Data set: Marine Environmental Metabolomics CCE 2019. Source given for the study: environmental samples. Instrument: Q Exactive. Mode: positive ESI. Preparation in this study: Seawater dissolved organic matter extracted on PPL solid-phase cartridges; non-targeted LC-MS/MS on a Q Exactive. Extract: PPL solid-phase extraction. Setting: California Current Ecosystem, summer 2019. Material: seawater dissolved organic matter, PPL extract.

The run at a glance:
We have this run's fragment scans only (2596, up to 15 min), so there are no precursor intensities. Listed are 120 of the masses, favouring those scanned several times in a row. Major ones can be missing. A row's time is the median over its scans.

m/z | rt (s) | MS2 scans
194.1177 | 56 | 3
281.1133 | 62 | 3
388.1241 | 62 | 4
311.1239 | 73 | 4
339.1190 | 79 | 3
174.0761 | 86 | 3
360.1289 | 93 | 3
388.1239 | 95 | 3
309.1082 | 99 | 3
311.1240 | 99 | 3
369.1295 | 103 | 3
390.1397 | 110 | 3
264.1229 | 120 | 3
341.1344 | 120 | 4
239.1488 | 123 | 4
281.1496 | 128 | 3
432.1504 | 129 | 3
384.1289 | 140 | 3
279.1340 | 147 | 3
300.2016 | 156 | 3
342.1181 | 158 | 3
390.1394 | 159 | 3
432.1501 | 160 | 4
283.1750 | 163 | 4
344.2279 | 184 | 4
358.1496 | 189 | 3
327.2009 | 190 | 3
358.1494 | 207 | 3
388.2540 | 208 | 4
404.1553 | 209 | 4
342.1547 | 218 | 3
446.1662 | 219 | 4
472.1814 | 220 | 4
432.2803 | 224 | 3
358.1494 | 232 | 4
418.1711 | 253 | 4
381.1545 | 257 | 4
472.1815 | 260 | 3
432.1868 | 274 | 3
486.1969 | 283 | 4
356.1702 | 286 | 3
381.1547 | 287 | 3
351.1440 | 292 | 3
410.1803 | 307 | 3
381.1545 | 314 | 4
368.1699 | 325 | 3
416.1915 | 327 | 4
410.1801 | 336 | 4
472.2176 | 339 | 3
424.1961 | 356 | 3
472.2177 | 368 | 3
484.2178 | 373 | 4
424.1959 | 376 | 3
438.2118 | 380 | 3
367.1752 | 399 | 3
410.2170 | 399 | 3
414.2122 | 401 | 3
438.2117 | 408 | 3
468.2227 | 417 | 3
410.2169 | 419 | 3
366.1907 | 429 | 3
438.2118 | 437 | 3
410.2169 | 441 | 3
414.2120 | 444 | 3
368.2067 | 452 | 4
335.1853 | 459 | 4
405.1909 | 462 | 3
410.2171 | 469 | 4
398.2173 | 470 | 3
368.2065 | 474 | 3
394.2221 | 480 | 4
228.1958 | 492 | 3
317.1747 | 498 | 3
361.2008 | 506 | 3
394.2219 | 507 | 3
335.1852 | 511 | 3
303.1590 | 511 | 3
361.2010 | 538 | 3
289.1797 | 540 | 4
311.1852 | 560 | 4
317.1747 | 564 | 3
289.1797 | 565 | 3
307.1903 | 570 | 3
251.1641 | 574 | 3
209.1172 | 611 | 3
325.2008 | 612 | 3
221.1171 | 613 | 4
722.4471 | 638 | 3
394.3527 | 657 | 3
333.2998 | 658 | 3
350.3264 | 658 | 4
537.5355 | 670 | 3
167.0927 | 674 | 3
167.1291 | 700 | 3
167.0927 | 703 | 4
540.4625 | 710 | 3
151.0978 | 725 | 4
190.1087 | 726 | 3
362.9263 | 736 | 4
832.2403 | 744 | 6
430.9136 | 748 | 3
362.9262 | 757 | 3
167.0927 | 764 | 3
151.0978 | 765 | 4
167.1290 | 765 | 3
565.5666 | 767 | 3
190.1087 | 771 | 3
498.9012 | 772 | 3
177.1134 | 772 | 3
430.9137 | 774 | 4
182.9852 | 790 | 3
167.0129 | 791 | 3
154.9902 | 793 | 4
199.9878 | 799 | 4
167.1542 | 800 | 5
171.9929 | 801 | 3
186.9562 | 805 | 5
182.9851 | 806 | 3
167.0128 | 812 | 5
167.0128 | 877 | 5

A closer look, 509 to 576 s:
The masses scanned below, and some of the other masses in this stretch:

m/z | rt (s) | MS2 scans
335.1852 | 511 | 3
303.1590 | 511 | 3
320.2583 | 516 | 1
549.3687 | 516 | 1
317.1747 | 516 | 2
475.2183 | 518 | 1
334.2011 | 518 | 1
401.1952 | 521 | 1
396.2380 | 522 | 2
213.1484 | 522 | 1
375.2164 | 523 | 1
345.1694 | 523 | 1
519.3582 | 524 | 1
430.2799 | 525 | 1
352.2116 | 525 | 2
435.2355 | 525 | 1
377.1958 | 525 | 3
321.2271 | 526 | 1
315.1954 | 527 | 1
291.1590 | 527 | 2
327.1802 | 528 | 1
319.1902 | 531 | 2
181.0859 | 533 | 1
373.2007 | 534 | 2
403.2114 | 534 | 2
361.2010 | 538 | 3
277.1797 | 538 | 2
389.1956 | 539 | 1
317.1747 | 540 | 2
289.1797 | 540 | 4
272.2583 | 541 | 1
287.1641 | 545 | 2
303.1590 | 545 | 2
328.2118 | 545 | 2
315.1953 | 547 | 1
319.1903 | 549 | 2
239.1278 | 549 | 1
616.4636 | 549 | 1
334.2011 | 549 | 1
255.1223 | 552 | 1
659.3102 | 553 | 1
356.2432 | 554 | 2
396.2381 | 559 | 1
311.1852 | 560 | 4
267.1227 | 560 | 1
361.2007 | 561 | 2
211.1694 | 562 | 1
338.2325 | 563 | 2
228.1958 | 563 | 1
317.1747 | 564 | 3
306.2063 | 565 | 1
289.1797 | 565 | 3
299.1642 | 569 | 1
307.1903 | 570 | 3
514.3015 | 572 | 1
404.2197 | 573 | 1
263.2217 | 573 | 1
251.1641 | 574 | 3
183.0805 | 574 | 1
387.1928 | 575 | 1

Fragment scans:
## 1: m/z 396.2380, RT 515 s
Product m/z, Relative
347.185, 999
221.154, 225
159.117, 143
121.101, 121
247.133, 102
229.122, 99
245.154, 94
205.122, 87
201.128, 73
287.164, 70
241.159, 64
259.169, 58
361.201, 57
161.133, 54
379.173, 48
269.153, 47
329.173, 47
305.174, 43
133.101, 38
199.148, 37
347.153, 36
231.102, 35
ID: Ion C21H34NO6+, likely [M+NH4]+ of C21H30O6; structure open.

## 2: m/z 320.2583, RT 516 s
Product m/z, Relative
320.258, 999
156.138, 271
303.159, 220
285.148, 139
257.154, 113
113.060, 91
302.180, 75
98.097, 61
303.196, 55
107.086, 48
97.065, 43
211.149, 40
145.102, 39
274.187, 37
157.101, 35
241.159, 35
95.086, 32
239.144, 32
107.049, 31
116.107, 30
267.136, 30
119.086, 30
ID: Ion C20H34NO2+, likely [M+H]+ of C20H33NO2; structure open.

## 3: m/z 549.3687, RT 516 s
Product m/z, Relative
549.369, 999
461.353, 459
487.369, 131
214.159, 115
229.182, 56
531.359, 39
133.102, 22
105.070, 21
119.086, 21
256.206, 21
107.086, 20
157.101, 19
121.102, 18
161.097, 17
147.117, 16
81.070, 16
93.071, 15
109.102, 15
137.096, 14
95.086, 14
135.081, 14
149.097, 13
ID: Formula C27H45FN8O3 ([M+H]+), rings plus double bonds: 9. No structure assigned.
Fragment ions:
- 549.369 = precursor
- 531.359 = C27H44FN8O2+
- 487.369 = C26H44FN8+
- 461.353 = C24H42FN8+
- 256.206 = C18H26N+
- 229.182 = C11H22FN4+
- 214.159 = C15H20N+
- 157.101 = C12H13+
- 133.102 = C10H13+
- 119.086 = C9H11+

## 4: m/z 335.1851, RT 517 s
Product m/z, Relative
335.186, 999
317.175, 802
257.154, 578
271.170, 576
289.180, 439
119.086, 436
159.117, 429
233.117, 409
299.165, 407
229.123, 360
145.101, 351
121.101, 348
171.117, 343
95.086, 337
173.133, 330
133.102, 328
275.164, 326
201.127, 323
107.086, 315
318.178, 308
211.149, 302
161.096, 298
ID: The ion is C19H27O5+. (p = 1.00).
Fragment ions:
- 335.186 = precursor
- 299.165 = C19H23O3+
- 275.164 = C17H23O3+
- 271.170 = C18H23O2+
- 229.123 = C15H17O2+
- 211.149 = C16H19+
- 201.127 = C14H17O+
- 173.133 = C13H17+
- 171.117 = C13H15+
- 161.096 = C11H13O+
- 159.117 = C12H15+
- 133.102 = C10H13+
- 121.101 = C9H13+
- 119.086 = C9H11+
- 107.086 = C8H11+
- 95.086 = C7H11+

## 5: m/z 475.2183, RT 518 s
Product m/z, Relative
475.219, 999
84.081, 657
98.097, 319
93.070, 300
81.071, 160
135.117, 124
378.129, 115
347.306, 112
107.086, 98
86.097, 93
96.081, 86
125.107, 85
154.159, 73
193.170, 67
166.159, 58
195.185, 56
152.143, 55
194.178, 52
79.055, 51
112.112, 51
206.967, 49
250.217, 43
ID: Fragments with one fitting formula: 166.159 C11H20N+, 154.159 C10H20N+, 135.117 C10H15+, 125.107 C7H13N2+, 112.112 C7H14N+, 107.086 C8H11+, 98.097 C6H12N+, 96.081 C6H10N+, 93.070 C7H9+, 86.097 C5H12N+, 84.081 C5H10N+, 81.071 C6H9+, 79.055 C6H7+.

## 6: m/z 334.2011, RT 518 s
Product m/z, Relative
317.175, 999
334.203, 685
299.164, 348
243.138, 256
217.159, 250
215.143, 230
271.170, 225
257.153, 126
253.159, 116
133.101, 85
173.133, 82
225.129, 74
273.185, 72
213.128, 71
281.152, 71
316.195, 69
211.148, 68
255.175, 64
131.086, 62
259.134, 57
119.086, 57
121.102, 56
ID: Ion C19H28NO4+, likely [M+NH4]+ of C19H24O4; structure open.

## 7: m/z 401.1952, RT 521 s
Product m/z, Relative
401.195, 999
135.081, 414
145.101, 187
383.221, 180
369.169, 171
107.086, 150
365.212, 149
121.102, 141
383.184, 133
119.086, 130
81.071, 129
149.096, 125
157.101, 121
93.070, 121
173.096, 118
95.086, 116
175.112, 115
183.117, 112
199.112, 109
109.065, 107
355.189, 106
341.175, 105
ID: Precursor loses CH4O to 369.169, C2H4O2 to 341.175. Fragments with one fitting formula: 149.096 C10H13O+, 135.081 C9H11O+, 121.102 C9H13+, 119.086 C9H11+, 109.065 C7H9O+, 107.086 C8H11+, 95.086 C7H11+, 93.070 C7H9+, 81.071 C6H9+.

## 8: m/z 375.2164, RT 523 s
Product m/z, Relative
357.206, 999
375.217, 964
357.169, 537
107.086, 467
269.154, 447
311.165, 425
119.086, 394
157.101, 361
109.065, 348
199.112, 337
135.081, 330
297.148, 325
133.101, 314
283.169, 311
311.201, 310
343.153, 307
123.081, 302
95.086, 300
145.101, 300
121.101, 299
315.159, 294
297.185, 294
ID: Ion C22H31O5+, likely [M+H]+ of C22H30O5; structure open. (p = 0.71).
Fragment ions:
- 375.217 = precursor
- 357.206 = C22H29O4+
- 311.201 = C21H27O2+
- 311.165 = C20H23O3+
- 269.154 = C18H21O2+
- 199.112 = C14H15O+
- 157.101 = C12H13+
- 135.081 = C9H11O+
- 133.101 = C10H13+
- 123.081 = C8H11O+
- 121.101 = C9H13+
- 119.086 = C9H11+
- 109.065 = C7H9O+
- 107.086 = C8H11+
- 95.086 = C7H11+

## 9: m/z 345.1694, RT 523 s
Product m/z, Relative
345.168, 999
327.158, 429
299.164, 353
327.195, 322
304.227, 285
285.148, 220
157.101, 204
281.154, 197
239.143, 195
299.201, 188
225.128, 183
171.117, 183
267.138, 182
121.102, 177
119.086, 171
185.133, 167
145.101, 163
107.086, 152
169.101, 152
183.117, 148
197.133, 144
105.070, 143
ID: Precursor loses CH2O2 to 299.164, C2H4O2 to 285.148, CH2O2 + H2O to 281.154, C6H10O5 to 183.117. Fragments with one fitting formula: 171.117 C13H15+, 157.101 C12H13+, 121.102 C9H13+, 119.086 C9H11+, 107.086 C8H11+, 105.070 C8H9+.

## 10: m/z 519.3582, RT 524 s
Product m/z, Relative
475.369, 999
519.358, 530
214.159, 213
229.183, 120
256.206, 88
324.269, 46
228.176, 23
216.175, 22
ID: Ion C33H47N2O3+, likely [M+H]+ of C33H46N2O3; structure open. (p = 0.73).
Fragment ions:
- 519.358 = precursor
- 475.369 = C32H47N2O+
- 324.269 = C23H34N+
- 229.183 = C16H23N+•
- 214.159 = C15H20N+

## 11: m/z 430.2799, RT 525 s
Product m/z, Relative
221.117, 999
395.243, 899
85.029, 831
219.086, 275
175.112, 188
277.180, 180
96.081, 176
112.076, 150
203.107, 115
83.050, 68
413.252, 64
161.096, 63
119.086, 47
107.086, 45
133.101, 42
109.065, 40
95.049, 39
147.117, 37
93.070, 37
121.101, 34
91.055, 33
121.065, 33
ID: The ion is C22H40NO7+. (p = 0.91).
Fragment ions:
- 395.243 = C22H35O6+
- 221.117 = C13H17O3+
- 219.086 = C9H15O6+
- 203.107 = C13H15O2+
- 175.112 = C12H15O+
- 161.096 = C11H13O+
- 133.101 = C10H13+
- 119.086 = C9H11+
- 107.086 = C8H11+
- 85.029 = C4H5O2+
- 83.050 = C5H7O+

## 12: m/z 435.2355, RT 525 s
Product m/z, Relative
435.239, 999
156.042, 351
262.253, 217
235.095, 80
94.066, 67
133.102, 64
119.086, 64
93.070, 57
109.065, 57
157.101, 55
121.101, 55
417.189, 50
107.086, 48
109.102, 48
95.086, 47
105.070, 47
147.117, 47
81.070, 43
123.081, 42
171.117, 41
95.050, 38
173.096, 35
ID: Ion formula probably C22H36NaO7+. This ion alone may not settle the call. (p = 0.88).
Fragment ions:
- 435.239 = precursor
- 235.095 = C11H16NaO4+
- 171.117 = C13H15+
- 157.101 = C12H13+
- 156.042 = C7H8O4+•
- 147.117 = C11H15+
- 133.102 = C10H13+
- 123.081 = C8H11O+
- 121.101 = C9H13+
- 119.086 = C9H11+
- 109.102 = C8H13+
- 109.065 = C7H9O+
- 107.086 = C8H11+
- 105.070 = C8H9+
- 95.086 = C7H11+
- 95.050 = C6H7O+
- 93.070 = C7H9+
- 81.070 = C6H9+

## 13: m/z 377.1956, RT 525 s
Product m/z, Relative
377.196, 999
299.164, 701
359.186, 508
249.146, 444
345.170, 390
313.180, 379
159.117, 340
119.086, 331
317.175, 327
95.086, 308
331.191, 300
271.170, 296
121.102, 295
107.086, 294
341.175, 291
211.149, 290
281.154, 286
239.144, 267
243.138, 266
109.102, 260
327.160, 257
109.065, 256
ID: Ion C21H29O6+, likely [M+H]+ of C21H28O6; structure open. (p = 0.83). Class: Prenol lipids.
Possible structures for C21H28O6 [M+H]+ (probability):
- picrasin B, COC1=C(C)C2CC(=O)OC3CC4C(C)CC(O)C(=O)C4(C)C(C1=O)C32C (0.13)
- COC1CC(C)C2CC3OC(=O)CC4C(C)=C(O)C(=O)C(C2(C)C1=O)C34C (in silico) (0.04)
- something else (0.83)
Fragment ions:
- 377.196 = precursor
- 359.186 = C21H27O5+
- 345.170 = C20H25O5+
- 341.175 = C21H25O4+
- 331.191 = C20H27O4+
- 327.160 = C20H23O4+
- 317.175 = C19H25O4+
- 281.154 = C19H21O2+
- 271.170 = C18H23O2+
- 243.138 = C16H19O2+
- 239.144 = C17H19O+
- 211.149 = C16H19+
- 159.117 = C12H15+
- 121.102 = C9H13+
- 119.086 = C9H11+
- 109.102 = C8H13+
- 109.065 = C7H9O+
- 107.086 = C8H11+
- 95.086 = C7H11+

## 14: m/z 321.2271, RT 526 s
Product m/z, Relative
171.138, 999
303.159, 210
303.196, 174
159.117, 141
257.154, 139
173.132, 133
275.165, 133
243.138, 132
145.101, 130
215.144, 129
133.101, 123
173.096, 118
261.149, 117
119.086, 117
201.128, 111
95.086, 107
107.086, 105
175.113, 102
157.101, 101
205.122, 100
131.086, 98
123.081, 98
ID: Ion formula probably C16H33O6+. (p = 0.80).
Possible structures for C16H32O6 [M+H]+ (probability):
- 2-[2-[2-(2-hydroxyethoxy)ethoxy]ethoxy]ethyl octanoate, CCCCCCCC(=O)OCCOCCOCCOCCO (0.29)
- CCCCC(CC)C(=O)OCCOCCOCCOCCO (0.20)
- something else (0.51)
Fragment ions:
- 175.113 = C12H15O+
- 173.132 = C13H17+
- 171.138 = C10H19O2+
- 159.117 = C12H15+
- 157.101 = C12H13+
- 133.101 = C10H13+
- 131.086 = C10H11+
- 123.081 = C8H11O+
- 119.086 = C9H11+
- 107.086 = C8H11+
- 95.086 = C7H11+

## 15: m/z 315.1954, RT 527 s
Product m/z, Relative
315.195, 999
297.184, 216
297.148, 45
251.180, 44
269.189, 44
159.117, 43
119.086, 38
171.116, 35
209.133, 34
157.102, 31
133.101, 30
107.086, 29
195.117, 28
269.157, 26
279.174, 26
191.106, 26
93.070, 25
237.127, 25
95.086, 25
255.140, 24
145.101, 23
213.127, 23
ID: The ion is C20H27O3+.

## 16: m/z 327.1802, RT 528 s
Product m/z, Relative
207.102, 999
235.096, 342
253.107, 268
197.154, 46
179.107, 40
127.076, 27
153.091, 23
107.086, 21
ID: Ion C17H27O6+, likely [M+H]+ of C17H26O6; structure open. (p = 0.85).
Fragment ions:
- 207.102 = C12H15O3+
- 197.154 = C12H21O2+

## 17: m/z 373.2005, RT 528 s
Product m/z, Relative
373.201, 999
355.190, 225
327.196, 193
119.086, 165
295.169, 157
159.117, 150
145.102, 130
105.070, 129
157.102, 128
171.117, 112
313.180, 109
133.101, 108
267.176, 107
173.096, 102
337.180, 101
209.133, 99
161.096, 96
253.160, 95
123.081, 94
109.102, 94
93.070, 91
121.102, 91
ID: The ion is C22H29O5+. (p = 0.99).
Fragment ions:
- 373.201 = precursor
- 327.196 = C21H27O3+
- 313.180 = C20H25O3+
- 267.176 = C19H23O+
- 253.160 = C18H21O+
- 209.133 = C16H17+
- 171.117 = C13H15+
- 161.096 = C11H13O+
- 159.117 = C12H15+
- 157.102 = C12H13+
- 133.101 = C10H13+
- 123.081 = C8H11O+
- 121.102 = C9H13+
- 119.086 = C9H11+
- 109.102 = C8H13+
- 105.070 = C8H9+
- 93.070 = C7H9+

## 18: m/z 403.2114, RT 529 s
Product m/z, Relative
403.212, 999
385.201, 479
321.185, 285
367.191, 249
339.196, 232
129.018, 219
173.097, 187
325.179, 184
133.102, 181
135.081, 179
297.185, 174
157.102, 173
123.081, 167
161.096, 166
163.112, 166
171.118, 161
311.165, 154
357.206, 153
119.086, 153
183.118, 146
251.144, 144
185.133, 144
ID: Ion C23H31O6+, likely [M+H]+ of C23H30O6; structure open. (p = 0.83).
Possible structures for C23H30O6 [M+H]+ (probability):
- Cortisone acetate, CC(=O)OCC(=O)C1(O)CCC2C3CCC4=CC(=O)CCC4(C)C3C(=O)CC21C (0.45)
- CC12CCC3C(CCC4(O)CC(=O)CCC34C=O)C1(O)CCC2C1=CC(=O)OC1 (0.07)
- CC12CCC(=O)C=C1CC(C(=O)O)C1C2C(O)CC2(C)C1CCC21CCC(=O)O1 (0.05)
- CC12CCC(=O)CC1=CCC1C2C(=O)CC2(C)C1CCC21OCOC12COCO2 (0.04)
- CC1(C)C(=O)C(O)CC2C1=CC(O)C1C2(C)C(=O)CC2(C)C(C=O)C(=O)CC12C (in silico) (0.03)
- something else (0.36)
Fragment ions:
- 403.212 = precursor
- 367.191 = C23H27O4+
- 357.206 = C22H29O4+
- 339.196 = C22H27O3+
- 311.165 = C20H23O3+
- 297.185 = C20H25O2+
- 251.144 = C18H19O+
- 185.133 = C14H17+
- 183.118 = C14H15+
- 171.118 = C13H15+
- 163.112 = C11H15O+
- 161.096 = C11H13O+
- 157.102 = C12H13+
- 135.081 = C9H11O+
- 133.102 = C10H13+
- 129.018 = C5H5O4+
- 123.081 = C8H11O+
- 119.086 = C9H11+

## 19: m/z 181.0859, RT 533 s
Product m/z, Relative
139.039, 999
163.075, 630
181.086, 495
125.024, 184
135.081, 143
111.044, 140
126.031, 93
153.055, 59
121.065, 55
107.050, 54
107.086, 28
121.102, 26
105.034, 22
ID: Ion C10H13O3+, likely [M+H]+ of C10H12O3; structure open. (p = 0.88).
Fragment ions:
- 181.086 = precursor
- 163.075 = C10H11O2+
- 153.055 = C8H9O3+
- 139.039 = C7H7O3+
- 135.081 = C9H11O+
- 125.024 = C6H5O3+
- 121.065 = C8H9O+
- 111.044 = C6H7O2+
- 107.050 = C7H7O+

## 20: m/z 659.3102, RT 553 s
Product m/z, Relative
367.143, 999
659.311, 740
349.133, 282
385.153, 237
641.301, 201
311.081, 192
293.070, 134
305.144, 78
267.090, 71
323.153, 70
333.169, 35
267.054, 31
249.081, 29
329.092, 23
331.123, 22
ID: Formula candidates: C33H47N4O8S+, score 0.11. Precursor loses H2O to 641.301.

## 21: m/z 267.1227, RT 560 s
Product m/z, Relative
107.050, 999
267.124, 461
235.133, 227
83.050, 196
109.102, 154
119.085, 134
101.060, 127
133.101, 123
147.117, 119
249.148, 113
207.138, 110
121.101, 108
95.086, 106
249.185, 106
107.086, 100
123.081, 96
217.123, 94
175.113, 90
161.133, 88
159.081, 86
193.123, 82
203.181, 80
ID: The ion is C14H19O5+. (p = 0.98).
Fragment ions:
- 267.124 = precursor
- 193.123 = C12H17O2+
- 175.113 = C12H15O+
- 161.133 = C12H17+
- 159.081 = C11H11O+
- 147.117 = C11H15+
- 133.101 = C10H13+
- 123.081 = C8H11O+
- 121.101 = C9H13+
- 119.085 = C9H11+
- 109.102 = C8H13+
- 107.086 = C8H11+
- 107.050 = C7H7O+
- 101.060 = C5H9O2+
- 95.086 = C7H11+
- 83.050 = C5H7O+

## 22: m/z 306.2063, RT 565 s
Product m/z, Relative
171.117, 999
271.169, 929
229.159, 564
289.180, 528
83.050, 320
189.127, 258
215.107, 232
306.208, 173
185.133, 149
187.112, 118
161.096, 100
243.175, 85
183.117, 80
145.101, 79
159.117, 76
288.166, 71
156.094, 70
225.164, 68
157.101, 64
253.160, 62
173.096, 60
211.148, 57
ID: Ion C18H28NO3+, likely [M+NH4]+ of C18H24O3; structure open. (p = 0.94).
Fragment ions:
- 306.208 = precursor
- 253.160 = C18H21O+
- 243.175 = C17H23O+
- 229.159 = C16H21O+
- 225.164 = C17H21+
- 211.148 = C16H19+
- 189.127 = C13H17O+
- 187.112 = C13H15O+
- 185.133 = C14H17+
- 171.117 = C13H15+
- 161.096 = C11H13O+
- 159.117 = C12H15+
- 157.101 = C12H13+
- 83.050 = C5H7O+

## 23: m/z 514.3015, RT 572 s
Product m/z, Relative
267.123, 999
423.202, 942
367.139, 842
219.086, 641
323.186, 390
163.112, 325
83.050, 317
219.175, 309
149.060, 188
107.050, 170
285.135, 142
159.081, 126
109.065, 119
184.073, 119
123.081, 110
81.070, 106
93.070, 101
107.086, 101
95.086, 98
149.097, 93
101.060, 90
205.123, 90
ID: Ion C26H44NO9+, likely [M+NH4]+ of C26H40O9; structure open. (p = 0.95).
Possible structures for C26H40O9 [M+NH4]+ (probability):
- CC(C)(C)c1cc(CCC(=O)OCC(CO)(CO)COC(=O)CCC(=O)O)cc(C(C)(C)C)c1O (in silico) (0.17)
- something else (0.83)
Fragment ions:
- 323.186 = C18H27O5+
- 285.135 = C14H21O6+
- 267.123 = C14H19O5+
- 219.175 = C15H23O+
- 219.086 = C9H15O6+
- 205.123 = C13H17O2+
- 163.112 = C11H15O+
- 159.081 = C11H11O+
- 149.097 = C10H13O+
- 149.060 = C9H9O2+
- 123.081 = C8H11O+
- 109.065 = C7H9O+
- 107.086 = C8H11+
- 107.050 = C7H7O+
- 101.060 = C5H9O2+
- 95.086 = C7H11+
- 93.070 = C7H9+
- 83.050 = C5H7O+
- 81.070 = C6H9+

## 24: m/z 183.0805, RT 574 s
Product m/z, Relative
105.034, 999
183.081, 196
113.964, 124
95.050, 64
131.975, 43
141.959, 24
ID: The ion is C13H11O+. (p = 0.98). Class: Benzene and substituted derivatives.
Fragment ions:
- 183.081 = precursor
- 105.034 = C7H5O+
- 95.050 = C6H7O+

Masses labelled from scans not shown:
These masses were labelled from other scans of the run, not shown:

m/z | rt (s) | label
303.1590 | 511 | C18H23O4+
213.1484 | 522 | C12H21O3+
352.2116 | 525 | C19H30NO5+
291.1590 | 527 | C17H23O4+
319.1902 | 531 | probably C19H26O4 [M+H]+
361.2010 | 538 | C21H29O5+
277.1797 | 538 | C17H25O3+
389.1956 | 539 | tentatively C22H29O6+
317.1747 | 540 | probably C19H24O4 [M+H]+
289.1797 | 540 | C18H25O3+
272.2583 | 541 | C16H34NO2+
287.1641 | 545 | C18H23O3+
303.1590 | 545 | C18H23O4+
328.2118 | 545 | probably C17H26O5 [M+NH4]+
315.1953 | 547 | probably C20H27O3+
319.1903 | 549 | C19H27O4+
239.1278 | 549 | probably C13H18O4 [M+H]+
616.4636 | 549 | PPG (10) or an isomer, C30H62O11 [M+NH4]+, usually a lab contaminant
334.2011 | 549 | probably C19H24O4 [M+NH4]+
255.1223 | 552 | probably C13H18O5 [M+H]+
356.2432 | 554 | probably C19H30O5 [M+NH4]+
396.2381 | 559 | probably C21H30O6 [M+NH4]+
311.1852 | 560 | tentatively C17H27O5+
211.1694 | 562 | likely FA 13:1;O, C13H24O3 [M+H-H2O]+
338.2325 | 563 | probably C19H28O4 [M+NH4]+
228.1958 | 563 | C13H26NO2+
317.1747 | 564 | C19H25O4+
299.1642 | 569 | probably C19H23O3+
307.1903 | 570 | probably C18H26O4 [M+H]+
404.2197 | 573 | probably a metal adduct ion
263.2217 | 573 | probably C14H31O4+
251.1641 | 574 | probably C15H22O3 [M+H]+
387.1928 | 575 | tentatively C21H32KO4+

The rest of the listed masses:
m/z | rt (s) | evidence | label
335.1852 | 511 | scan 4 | C19H27O5+
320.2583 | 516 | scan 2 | probably C20H33NO2 [M+H]+
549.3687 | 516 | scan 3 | probably C27H45FN8O3 [M+H]+
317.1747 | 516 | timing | probably [M+H]+ of the molecule that gives 334.2011 (C19H24O4)
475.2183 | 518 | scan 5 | unknown
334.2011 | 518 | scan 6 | probably C19H24O4 [M+NH4]+
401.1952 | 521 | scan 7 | unknown
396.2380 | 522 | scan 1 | probably C21H30O6 [M+NH4]+
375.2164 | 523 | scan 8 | probably C22H30O5 [M+H]+
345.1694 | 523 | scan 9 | unknown
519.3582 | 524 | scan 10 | probably C33H46N2O3 [M+H]+
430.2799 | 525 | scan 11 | C22H40NO7+
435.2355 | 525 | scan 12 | tentatively C22H36NaO7+
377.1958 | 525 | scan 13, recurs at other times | probably C21H28O6 [M+H]+ (perhaps background, or a peak's tail)
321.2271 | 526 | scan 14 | tentatively C16H33O6+
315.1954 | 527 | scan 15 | probably C20H27O3+
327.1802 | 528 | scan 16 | probably C17H26O6 [M+H]+
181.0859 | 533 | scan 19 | probably C10H12O3 [M+H]+
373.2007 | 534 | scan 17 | C22H29O5+
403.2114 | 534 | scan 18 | probably C23H30O6 [M+H]+
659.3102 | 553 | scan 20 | unknown
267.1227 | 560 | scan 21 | C14H19O5+
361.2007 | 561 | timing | probably [M+H-H2O]+ of the molecule that gives 396.2381 (C21H30O6)
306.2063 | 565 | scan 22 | probably C18H24O3 [M+NH4]+
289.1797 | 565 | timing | probably [M+H]+ of the molecule that gives 306.2063 (C18H24O3)
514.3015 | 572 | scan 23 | probably C26H40O9 [M+NH4]+
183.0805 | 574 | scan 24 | C13H11O+

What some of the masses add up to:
- At 518 s, 2 masses probably come from one molecule, C19H24O4: 334.2011 [M+NH4]+ and 317.1747 [M+H]+.
- At 559 s, 2 masses probably come from one molecule, C21H30O6: 396.2381 [M+NH4]+ and 361.2007 [M+H-H2O]+.
- At 565 s, 2 masses probably come from one molecule, C18H24O3: 306.2063 [M+NH4]+ and 289.1797 [M+H]+.